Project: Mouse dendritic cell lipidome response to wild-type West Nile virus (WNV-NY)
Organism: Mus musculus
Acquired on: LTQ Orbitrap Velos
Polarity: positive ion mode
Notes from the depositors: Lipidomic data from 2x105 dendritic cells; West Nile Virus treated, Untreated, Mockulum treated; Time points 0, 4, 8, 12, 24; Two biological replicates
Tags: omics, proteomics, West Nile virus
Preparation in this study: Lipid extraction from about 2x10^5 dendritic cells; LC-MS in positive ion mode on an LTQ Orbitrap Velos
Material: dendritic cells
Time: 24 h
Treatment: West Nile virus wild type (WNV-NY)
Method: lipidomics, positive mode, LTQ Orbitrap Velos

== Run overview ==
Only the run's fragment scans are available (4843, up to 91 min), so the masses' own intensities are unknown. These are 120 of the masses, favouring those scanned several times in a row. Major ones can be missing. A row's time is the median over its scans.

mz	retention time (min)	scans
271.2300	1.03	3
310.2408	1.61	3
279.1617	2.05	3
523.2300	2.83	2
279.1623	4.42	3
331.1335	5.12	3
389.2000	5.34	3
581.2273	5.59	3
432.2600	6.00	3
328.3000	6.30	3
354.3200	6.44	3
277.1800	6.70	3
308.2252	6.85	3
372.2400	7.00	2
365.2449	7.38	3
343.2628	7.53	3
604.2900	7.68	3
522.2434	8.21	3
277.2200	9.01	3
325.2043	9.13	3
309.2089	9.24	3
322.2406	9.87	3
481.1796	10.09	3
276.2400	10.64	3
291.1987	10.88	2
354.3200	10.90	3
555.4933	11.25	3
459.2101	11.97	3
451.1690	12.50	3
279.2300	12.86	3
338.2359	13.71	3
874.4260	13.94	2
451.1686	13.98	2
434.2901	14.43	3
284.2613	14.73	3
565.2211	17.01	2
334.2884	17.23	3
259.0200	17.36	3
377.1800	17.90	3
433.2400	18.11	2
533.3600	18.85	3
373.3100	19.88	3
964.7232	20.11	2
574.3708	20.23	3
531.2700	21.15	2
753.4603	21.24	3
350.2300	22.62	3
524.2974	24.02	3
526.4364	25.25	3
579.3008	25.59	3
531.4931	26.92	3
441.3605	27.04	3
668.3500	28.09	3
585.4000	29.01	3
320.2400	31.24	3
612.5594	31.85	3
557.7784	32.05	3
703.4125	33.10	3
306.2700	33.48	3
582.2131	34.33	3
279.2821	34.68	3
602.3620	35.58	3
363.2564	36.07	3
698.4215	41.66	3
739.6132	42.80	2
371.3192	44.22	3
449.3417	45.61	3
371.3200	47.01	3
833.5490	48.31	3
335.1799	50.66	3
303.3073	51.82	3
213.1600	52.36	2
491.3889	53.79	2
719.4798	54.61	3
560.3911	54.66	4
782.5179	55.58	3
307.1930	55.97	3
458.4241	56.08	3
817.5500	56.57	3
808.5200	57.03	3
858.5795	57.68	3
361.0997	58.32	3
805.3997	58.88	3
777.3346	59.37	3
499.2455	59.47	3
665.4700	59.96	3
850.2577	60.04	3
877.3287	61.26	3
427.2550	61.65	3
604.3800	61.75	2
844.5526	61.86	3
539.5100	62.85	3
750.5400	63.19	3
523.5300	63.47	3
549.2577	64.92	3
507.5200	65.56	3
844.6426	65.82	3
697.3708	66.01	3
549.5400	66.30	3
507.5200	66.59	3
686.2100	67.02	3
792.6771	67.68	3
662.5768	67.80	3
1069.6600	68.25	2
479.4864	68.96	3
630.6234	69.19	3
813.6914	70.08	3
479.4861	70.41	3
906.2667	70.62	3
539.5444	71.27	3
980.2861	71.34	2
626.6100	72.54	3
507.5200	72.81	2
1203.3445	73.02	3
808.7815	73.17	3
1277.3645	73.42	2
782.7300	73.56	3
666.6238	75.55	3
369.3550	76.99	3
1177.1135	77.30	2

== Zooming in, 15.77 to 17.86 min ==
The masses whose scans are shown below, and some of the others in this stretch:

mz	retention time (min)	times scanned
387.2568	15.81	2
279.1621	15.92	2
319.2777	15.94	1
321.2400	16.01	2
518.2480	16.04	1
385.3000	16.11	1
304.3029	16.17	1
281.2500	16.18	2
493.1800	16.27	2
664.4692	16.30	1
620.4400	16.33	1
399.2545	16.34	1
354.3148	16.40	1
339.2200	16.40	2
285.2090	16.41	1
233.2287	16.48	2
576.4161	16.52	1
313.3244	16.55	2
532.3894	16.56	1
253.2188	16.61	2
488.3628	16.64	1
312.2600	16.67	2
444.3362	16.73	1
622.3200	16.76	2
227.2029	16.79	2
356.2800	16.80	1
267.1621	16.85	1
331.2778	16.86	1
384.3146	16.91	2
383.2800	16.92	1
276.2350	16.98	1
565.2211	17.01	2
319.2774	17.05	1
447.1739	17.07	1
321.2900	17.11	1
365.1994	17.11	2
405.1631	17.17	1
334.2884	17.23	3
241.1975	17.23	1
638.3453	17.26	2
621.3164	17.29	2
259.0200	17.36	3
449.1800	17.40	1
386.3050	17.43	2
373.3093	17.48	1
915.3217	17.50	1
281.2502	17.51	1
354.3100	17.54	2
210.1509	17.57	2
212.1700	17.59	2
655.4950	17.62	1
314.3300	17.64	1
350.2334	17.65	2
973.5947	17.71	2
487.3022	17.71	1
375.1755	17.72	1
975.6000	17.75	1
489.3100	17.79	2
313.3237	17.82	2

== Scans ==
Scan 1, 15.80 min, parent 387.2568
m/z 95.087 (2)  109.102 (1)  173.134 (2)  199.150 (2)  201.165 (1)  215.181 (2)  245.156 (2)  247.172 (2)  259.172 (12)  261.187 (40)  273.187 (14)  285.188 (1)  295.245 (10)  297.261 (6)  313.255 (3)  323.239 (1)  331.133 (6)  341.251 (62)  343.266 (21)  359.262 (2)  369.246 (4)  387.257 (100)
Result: Composition C24H35O4+; not identified further. Estimated probability 0.97.
Peak formulas, by exact mass: 259.172 C17H23O2+; 261.187 C17H25O2+; 273.187 C18H25O2+; 295.245 C22H31+ (C2H4O4 lost); 297.261 C22H33+ (C2H2O4 lost); 313.255 C22H33O+ (C2H2O3 lost); 341.251 C23H33O2+ (CH2O2 lost); 343.266 C23H35O2+ (CO2 lost); 369.246 C24H33O3+ (H2O lost); 387.257 precursor

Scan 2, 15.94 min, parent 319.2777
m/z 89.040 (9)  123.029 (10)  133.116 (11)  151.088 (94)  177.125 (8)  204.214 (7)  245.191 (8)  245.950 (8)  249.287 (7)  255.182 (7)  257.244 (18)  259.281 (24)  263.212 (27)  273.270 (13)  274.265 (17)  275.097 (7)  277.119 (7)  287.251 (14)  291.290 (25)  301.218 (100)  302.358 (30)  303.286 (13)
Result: Mass differences fit CH4O to 287.251. By mass alone: 89.040 C7H5+.

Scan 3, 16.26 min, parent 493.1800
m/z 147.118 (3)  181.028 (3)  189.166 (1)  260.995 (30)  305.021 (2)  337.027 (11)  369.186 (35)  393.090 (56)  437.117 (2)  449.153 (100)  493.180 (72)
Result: Ranked ion formulas (unconfirmed): C21H35O9P2+, score 0.19.

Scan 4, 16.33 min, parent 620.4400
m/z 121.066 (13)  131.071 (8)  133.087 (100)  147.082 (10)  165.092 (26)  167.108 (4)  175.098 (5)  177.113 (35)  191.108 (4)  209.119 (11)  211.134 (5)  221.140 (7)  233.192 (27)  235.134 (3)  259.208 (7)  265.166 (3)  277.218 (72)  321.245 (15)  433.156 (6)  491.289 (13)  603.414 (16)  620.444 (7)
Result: Ion C32H62NO10+, likely [M+NH4]+ of C32H58O10; structure open. Estimated probability 1.00.
Ranked candidates for C32H58O10 [M+NH4]+: Igepal CA, CC(C)(C)CC(C)(C)c1ccc(OCCOCCOCCOCCOCCOCCOCCOCCOCCO)cc1 (44%); CCCCCCCCc1ccc(OCCOCCOCCOCCOCCOCCOCCOCCOCCO)cc1 (14%); something else (42%)
Peak formulas, by exact mass: 121.066 C8H9O+; 131.071 C6H11O3+; 133.087 C6H13O3+; 147.082 C10H11O+; 165.092 C10H13O2+; 175.098 C8H15O4+; 177.113 C8H17O4+; 191.108 C12H15O2+; 209.119 C12H17O3+; 211.134 C12H19O3+; 221.140 C10H21O5+; 233.192 C16H25O+; 259.208 C18H27O+; 277.218 C18H29O2+; 321.245 C20H33O3+; 491.289 C24H43O10+; 603.414 C32H59O10+ (NH3 lost); 620.444 precursor

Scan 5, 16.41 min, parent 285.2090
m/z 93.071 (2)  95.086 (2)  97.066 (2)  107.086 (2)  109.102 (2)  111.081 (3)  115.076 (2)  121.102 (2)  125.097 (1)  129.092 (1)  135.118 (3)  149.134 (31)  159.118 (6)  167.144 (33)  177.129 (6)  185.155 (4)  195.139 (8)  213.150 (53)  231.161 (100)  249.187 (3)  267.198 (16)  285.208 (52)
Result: Ion C16H29O4+, likely [M+H]+ of C16H28O4; structure open. Estimated probability 0.75.
Ranked candidates for C16H28O4 [M+H]+: 1,6-dioxacyclooctadecane-7,18-dione, O=C1CCCCCCCCCCC(=O)OCCCCO1 (17%); 3-methyl-1,5-dioxacycloheptadecane-6,17-dione, CC1COC(=O)CCCCCCCCCCC(=O)OC1 (16%); something else (67%)
Peak formulas, by exact mass: 149.134 C11H17+; 167.144 C11H19O+; 185.155 C11H21O2+; 195.139 C12H19O2+ (C4H10O2 lost); 213.150 C12H21O3+ (C4H8O lost); 231.161 C12H23O4+ (C4H6 lost); 267.198 C16H27O3+ (H2O lost); 285.208 precursor

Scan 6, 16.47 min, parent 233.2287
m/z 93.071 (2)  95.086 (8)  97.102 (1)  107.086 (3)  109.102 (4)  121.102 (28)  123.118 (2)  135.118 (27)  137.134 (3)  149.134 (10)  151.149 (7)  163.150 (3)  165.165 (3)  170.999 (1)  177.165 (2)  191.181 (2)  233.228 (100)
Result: Composition C17H29+; not identified further. Estimated probability 1.00.
Peak formulas, by exact mass: 93.071 C7H9+; 95.086 C7H11+; 107.086 C8H11+; 109.102 C8H13+; 121.102 C9H13+; 123.118 C9H15+; 135.118 C10H15+ (C7H14 lost); 137.134 C10H17+ (C7H12 lost); 149.134 C11H17+ (C6H12 lost); 151.149 C11H19+ (C6H10 lost); 163.150 C12H19+ (C5H10 lost); 165.165 C12H21+ (C5H8 lost); 177.165 C13H21+ (C4H8 lost); 191.181 C14H23+ (C3H6 lost); 233.228 precursor

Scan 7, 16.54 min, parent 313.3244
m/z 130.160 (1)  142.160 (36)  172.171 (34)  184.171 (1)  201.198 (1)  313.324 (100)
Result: Ion C19H41N2O+, likely [M+H]+ of C19H40N2O; structure open. Estimated probability 1.00. Class: Carboxylic acids and derivatives.
Ranked candidates for C19H40N2O [M+H]+: CCCCCCCCNCCC(=O)NCCCCCCCC (in silico) (10%); something else (90%)
Peak formulas, by exact mass: 142.160 C9H20N+; 172.171 C10H22NO+; 313.324 precursor

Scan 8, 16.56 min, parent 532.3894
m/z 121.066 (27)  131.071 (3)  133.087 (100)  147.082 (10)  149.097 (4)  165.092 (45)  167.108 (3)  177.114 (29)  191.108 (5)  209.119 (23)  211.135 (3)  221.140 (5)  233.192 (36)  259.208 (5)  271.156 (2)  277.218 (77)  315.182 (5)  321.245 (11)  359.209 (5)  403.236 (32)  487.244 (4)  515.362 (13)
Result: Ion C28H54NO8+, likely [M+NH4]+ of C28H50O8; structure open. Estimated probability 0.99.
Ranked candidates for C28H50O8 [M+NH4]+: CC(C)(C)CC(C)(C)c1ccc(OCCOCCOCCOCCOCCOCCOCCO)cc1 (51%); something else (49%)
Peak formulas, by exact mass: 121.066 C8H9O+; 147.082 C10H11O+; 165.092 C10H13O2+; 191.108 C12H15O2+; 209.119 C12H17O3+; 233.192 C16H25O+; 259.208 C18H27O+; 277.218 C18H29O2+; 315.182 C16H27O6+; 359.209 C18H31O7+; 403.236 C20H35O8+; 515.362 C28H51O8+ (NH3 lost)

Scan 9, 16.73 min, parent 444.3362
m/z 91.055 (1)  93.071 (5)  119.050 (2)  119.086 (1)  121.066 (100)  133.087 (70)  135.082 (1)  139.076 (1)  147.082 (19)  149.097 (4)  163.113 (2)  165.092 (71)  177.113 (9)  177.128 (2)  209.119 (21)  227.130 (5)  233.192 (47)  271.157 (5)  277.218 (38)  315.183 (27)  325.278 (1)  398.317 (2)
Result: Ion C24H46NO6+, likely [M+NH4]+ of C24H42O6; structure open. Estimated probability 0.98. Class: Benzene and substituted derivatives.
Ranked candidates for C24H42O6 [M+NH4]+: CC(C)(C)CC(C)(C)c1ccc(OCCOCCOCCOCCOCCO)cc1 (52%); CCCCCC(C)(C)c1ccc(OCCOCCOCCOCCOCCO)cc1 (4%); something else (44%)
Peak formulas, by exact mass: 93.071 C7H9+; 121.066 C8H9O+; 147.082 C10H11O+; 165.092 C10H13O2+; 209.119 C12H17O3+; 227.130 C12H19O4+; 233.192 C16H25O+; 271.157 C14H23O5+; 315.183 C16H27O6+

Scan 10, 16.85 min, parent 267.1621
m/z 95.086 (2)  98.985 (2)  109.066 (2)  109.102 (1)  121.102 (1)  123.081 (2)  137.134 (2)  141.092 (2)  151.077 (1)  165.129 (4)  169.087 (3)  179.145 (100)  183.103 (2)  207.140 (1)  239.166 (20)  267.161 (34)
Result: Composition C15H23O4+; not identified further. Estimated probability 0.99.
Peak formulas, by exact mass: 165.129 C11H17O+; 179.145 C12H19O+ (C3H4O3 lost); 239.166 C14H23O3+ (CO lost); 267.161 precursor

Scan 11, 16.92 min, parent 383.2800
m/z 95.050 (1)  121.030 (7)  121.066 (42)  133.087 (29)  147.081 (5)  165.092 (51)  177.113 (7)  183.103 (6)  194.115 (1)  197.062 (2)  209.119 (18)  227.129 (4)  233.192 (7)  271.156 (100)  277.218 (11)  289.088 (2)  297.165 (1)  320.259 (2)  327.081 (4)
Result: By mass alone: 133.087 C6H13O3+, 121.066 C8H9O+. Often a marker: 133.087 (polyethylene glycol unit); isomers are possible.

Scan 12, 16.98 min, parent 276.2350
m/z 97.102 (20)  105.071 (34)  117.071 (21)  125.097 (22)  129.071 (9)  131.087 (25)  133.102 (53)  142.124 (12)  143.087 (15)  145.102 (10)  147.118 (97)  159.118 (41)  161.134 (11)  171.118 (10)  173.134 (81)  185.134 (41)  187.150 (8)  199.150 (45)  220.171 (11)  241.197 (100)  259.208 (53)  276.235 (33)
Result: Ion C18H30NO+, likely [M+H]+ of C18H29NO; structure open. Estimated probability 0.88.
Peak formulas, by exact mass: 97.102 C7H13+; 105.071 C8H9+; 117.071 C9H9+; 125.097 C8H13O+; 129.071 C10H9+; 131.087 C10H11+; 133.102 C10H13+; 142.124 C8H16NO+; 143.087 C11H11+; 145.102 C11H13+; 147.118 C11H15+; 159.118 C12H15+; 161.134 C12H17+; 173.134 C13H17+; 187.150 C14H19+ (C4H11NO lost); 199.150 C15H19+; 220.171 C14H22NO+ (C4H8 lost); 241.197 C18H25+ (H2O + NH3 lost); 259.208 C18H27O+ (NH3 lost); 276.235 precursor

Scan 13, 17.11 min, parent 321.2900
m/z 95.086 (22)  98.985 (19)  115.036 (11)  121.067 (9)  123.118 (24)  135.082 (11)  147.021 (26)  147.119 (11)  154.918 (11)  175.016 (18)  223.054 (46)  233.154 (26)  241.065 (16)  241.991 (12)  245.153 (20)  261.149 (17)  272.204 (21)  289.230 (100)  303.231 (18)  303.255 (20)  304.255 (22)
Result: By mass alone: 135.082 C9H11O+, 123.118 C9H15+, 95.086 C7H11+.

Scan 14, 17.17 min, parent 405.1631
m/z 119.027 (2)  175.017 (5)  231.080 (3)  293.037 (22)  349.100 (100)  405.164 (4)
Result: Mass differences fit C4H8 to 349.100. Ranked ion formulas (unconfirmed): C18H31O6P2+, score 0.10.

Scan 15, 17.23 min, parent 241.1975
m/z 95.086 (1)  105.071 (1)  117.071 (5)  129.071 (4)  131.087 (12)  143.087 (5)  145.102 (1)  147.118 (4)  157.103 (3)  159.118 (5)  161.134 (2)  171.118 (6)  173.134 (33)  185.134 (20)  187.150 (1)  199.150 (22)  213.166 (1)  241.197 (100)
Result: Composition C18H25+; not identified further. Estimated probability 0.99.
Peak formulas, by exact mass: 117.071 C9H9+; 129.071 C10H9+; 131.087 C10H11+; 143.087 C11H11+ (C7H14 lost); 147.118 C11H15+ (C7H10 lost); 157.103 C12H13+ (C6H12 lost); 159.118 C12H15+ (C6H10 lost); 161.134 C12H17+ (C6H8 lost); 171.118 C13H15+ (C5H10 lost); 173.134 C13H17+ (C5H8 lost); 185.134 C14H17+ (C4H8 lost); 187.150 C14H19+ (C4H6 lost); 199.150 C15H19+ (C3H6 lost); 241.197 precursor

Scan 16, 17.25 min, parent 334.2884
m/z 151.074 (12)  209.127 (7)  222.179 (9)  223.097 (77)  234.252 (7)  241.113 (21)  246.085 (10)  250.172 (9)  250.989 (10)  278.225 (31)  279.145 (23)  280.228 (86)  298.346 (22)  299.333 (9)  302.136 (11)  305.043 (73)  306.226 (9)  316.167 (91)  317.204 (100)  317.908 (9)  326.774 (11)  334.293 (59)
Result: Mass differences fit C4H8 to 278.225.

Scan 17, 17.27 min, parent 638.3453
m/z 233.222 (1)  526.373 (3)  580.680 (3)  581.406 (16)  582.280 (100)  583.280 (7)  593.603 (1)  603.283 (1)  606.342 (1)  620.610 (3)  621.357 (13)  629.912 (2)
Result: Ranked ion formulas (unconfirmed): C29H52NO14+, score 0.09.

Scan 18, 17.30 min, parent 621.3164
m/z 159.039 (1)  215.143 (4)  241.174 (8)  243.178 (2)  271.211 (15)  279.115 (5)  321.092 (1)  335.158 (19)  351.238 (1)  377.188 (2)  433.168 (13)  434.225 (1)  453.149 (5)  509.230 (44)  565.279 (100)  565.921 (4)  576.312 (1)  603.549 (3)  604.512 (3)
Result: Composition C33H51O7P2+; not identified further. This scan alone may not settle the call.

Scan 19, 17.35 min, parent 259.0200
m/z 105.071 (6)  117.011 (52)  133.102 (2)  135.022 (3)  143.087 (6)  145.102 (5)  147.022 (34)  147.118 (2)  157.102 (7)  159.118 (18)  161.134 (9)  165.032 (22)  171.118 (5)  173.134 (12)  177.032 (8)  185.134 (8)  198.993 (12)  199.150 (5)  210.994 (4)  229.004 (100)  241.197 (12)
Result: Unknown.

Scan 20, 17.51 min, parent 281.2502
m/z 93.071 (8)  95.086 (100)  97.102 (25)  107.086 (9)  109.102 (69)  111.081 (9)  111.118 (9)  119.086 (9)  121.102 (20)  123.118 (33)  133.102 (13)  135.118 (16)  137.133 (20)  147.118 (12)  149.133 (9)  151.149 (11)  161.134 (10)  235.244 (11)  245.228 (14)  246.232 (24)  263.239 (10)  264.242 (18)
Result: Composition C18H33O2+; not identified further. Estimated probability 1.00.
Peak formulas, by exact mass: 93.071 C7H9+; 95.086 C7H11+; 97.102 C7H13+; 107.086 C8H11+; 109.102 C8H13+; 111.081 C7H11O+; 111.118 C8H15+; 119.086 C9H11+; 121.102 C9H13+; 123.118 C9H15+; 133.102 C10H13+; 135.118 C10H15+; 137.133 C10H17+; 147.118 C11H15+; 149.133 C11H17+; 151.149 C11H19+; 235.244 C17H31+ (CH2O2 lost); 245.228 C18H29+ (2 H2O lost); 263.239 C18H31O+ (H2O lost)

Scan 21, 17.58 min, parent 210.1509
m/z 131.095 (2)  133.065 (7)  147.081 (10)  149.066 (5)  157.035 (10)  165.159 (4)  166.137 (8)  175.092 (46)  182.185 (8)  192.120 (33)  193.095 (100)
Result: Best ion formula, uncertain: C12H20NO2+. Much of the strong signal is not assigned to this ion.

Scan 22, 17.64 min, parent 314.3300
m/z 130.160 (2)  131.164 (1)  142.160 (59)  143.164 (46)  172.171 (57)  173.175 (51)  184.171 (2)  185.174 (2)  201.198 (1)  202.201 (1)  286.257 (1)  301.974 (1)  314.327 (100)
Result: No annotation.

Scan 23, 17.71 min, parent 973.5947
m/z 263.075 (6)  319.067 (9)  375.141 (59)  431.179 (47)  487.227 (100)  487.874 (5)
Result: Ion C58H87O8P2+, likely [2M+H]+ of C29H43O4P; structure open. This ion alone may not settle the call. Estimated probability 0.83.
Peak formulas, by exact mass: 319.067 C16H17O3P2+; 375.141 C27H19O2+

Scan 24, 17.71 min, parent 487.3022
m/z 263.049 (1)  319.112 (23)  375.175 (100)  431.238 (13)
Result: Ion C29H44O4P+, likely [M+H]+ of C29H43O4P; structure open. Estimated probability 0.94.
Ranked candidates for C29H43O4P [M+H]+: CC(C)(C)c1cc2c(c(C(C)(C)C)c1)OP(=O)(O)Oc1c(cc(C(C)(C)C)cc1C(C)(C)C)C2 (53%); CC(C)(C)c1ccc2c(C(C)(C)C)c1Cc1c(C(C)(C)C)ccc(c1C(C)(C)C)OP(=O)(O)O2 (4%); COP1(=O)Oc2c(cc(C(C)(C)C)cc2C(C)(C)C)-c2cc(C(C)(C)C)cc(C(C)(C)C)c2O1 (4%); CC(C)(C)c1cc2c(c(C(C)(C)C)c1)Cc1c(cc(C(C)(C)C)cc1C(C)(C)C)OP(=O)(O)O2 (4%); something else (35%)
Peak formulas, by exact mass: 319.112 C17H20O4P+; 375.175 C21H28O4P+; 431.238 C25H36O4P+ (C4H8 lost)

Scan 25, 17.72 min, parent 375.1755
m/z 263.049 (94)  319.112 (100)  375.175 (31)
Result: Best ion formula, uncertain: C21H28O4P+. Estimated probability 0.58.
Peak formulas, by exact mass: 263.049 C13H12O4P+; 319.112 C17H20O4P+ (C4H8 lost); 375.175 precursor

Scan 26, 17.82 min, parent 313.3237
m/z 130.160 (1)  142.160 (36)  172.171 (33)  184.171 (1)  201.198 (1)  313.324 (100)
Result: Ion C19H41N2O+, likely [M+H]+ of C19H40N2O; structure open. Estimated probability 1.00.
Ranked candidates for C19H40N2O [M+H]+: CCCCCCCCNCCC(=O)NCCCCCCCC (in silico) (10%); something else (90%)
Peak formulas, by exact mass: 142.160 C9H20N+; 172.171 C10H22NO+; 313.324 precursor

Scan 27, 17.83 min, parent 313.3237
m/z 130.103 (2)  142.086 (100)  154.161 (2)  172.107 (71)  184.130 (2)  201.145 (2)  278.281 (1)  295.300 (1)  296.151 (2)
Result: Composition C19H41N2O+; not identified further. This scan alone may not settle the call. Much of the strong signal is not assigned to this ion.

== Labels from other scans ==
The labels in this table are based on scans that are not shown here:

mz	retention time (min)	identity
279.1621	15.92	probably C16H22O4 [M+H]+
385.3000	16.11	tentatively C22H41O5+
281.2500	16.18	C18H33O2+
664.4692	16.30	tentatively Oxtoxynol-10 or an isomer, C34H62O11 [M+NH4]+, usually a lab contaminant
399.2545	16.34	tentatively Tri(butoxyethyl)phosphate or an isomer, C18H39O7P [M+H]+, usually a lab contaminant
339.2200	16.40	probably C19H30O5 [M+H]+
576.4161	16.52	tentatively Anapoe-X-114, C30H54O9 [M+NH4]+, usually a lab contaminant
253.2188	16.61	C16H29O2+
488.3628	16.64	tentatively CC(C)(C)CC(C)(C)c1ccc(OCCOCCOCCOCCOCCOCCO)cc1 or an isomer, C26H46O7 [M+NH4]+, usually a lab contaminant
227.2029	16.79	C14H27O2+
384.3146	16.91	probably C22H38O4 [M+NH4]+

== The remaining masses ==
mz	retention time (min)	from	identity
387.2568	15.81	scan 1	C24H35O4+
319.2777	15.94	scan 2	unknown
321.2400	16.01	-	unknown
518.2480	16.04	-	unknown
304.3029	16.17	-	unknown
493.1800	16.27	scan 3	unknown
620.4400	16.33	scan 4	probably C32H58O10 [M+NH4]+
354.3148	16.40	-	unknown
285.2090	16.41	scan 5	probably C16H28O4 [M+H]+
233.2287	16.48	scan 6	C17H29+
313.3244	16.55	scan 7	probably C19H40N2O [M+H]+
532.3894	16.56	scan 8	probably C28H50O8 [M+NH4]+
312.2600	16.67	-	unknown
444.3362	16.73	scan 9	probably C24H42O6 [M+NH4]+
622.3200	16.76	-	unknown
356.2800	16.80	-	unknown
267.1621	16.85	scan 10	C15H23O4+
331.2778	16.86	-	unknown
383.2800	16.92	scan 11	unknown
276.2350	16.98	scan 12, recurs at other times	probably C18H29NO [M+H]+ (perhaps background, or a peak's tail)
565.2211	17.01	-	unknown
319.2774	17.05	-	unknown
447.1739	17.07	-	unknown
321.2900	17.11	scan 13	unknown
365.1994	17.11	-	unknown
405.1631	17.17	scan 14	unknown
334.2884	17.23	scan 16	unknown
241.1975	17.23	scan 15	C18H25+
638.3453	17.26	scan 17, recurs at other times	unknown (perhaps background, or a peak's tail)
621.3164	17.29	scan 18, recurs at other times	probably C33H51O7P2+ (perhaps background, or a peak's tail)
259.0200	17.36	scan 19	unknown
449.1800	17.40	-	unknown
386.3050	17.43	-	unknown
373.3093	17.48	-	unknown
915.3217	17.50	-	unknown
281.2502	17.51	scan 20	C18H33O2+
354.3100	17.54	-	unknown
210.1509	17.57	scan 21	tentatively C12H20NO2+ (the spectrum may be mixed)
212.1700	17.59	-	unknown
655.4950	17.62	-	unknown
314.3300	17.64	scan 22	unknown
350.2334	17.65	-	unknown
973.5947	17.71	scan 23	probably C29H43O4P [2M+H]+
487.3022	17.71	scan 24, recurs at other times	probably C29H43O4P [M+H]+ (perhaps background, or a peak's tail)
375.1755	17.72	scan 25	tentatively C21H28O4P+
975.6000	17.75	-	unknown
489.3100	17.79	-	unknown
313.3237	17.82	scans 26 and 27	probably C19H40N2O [M+H]+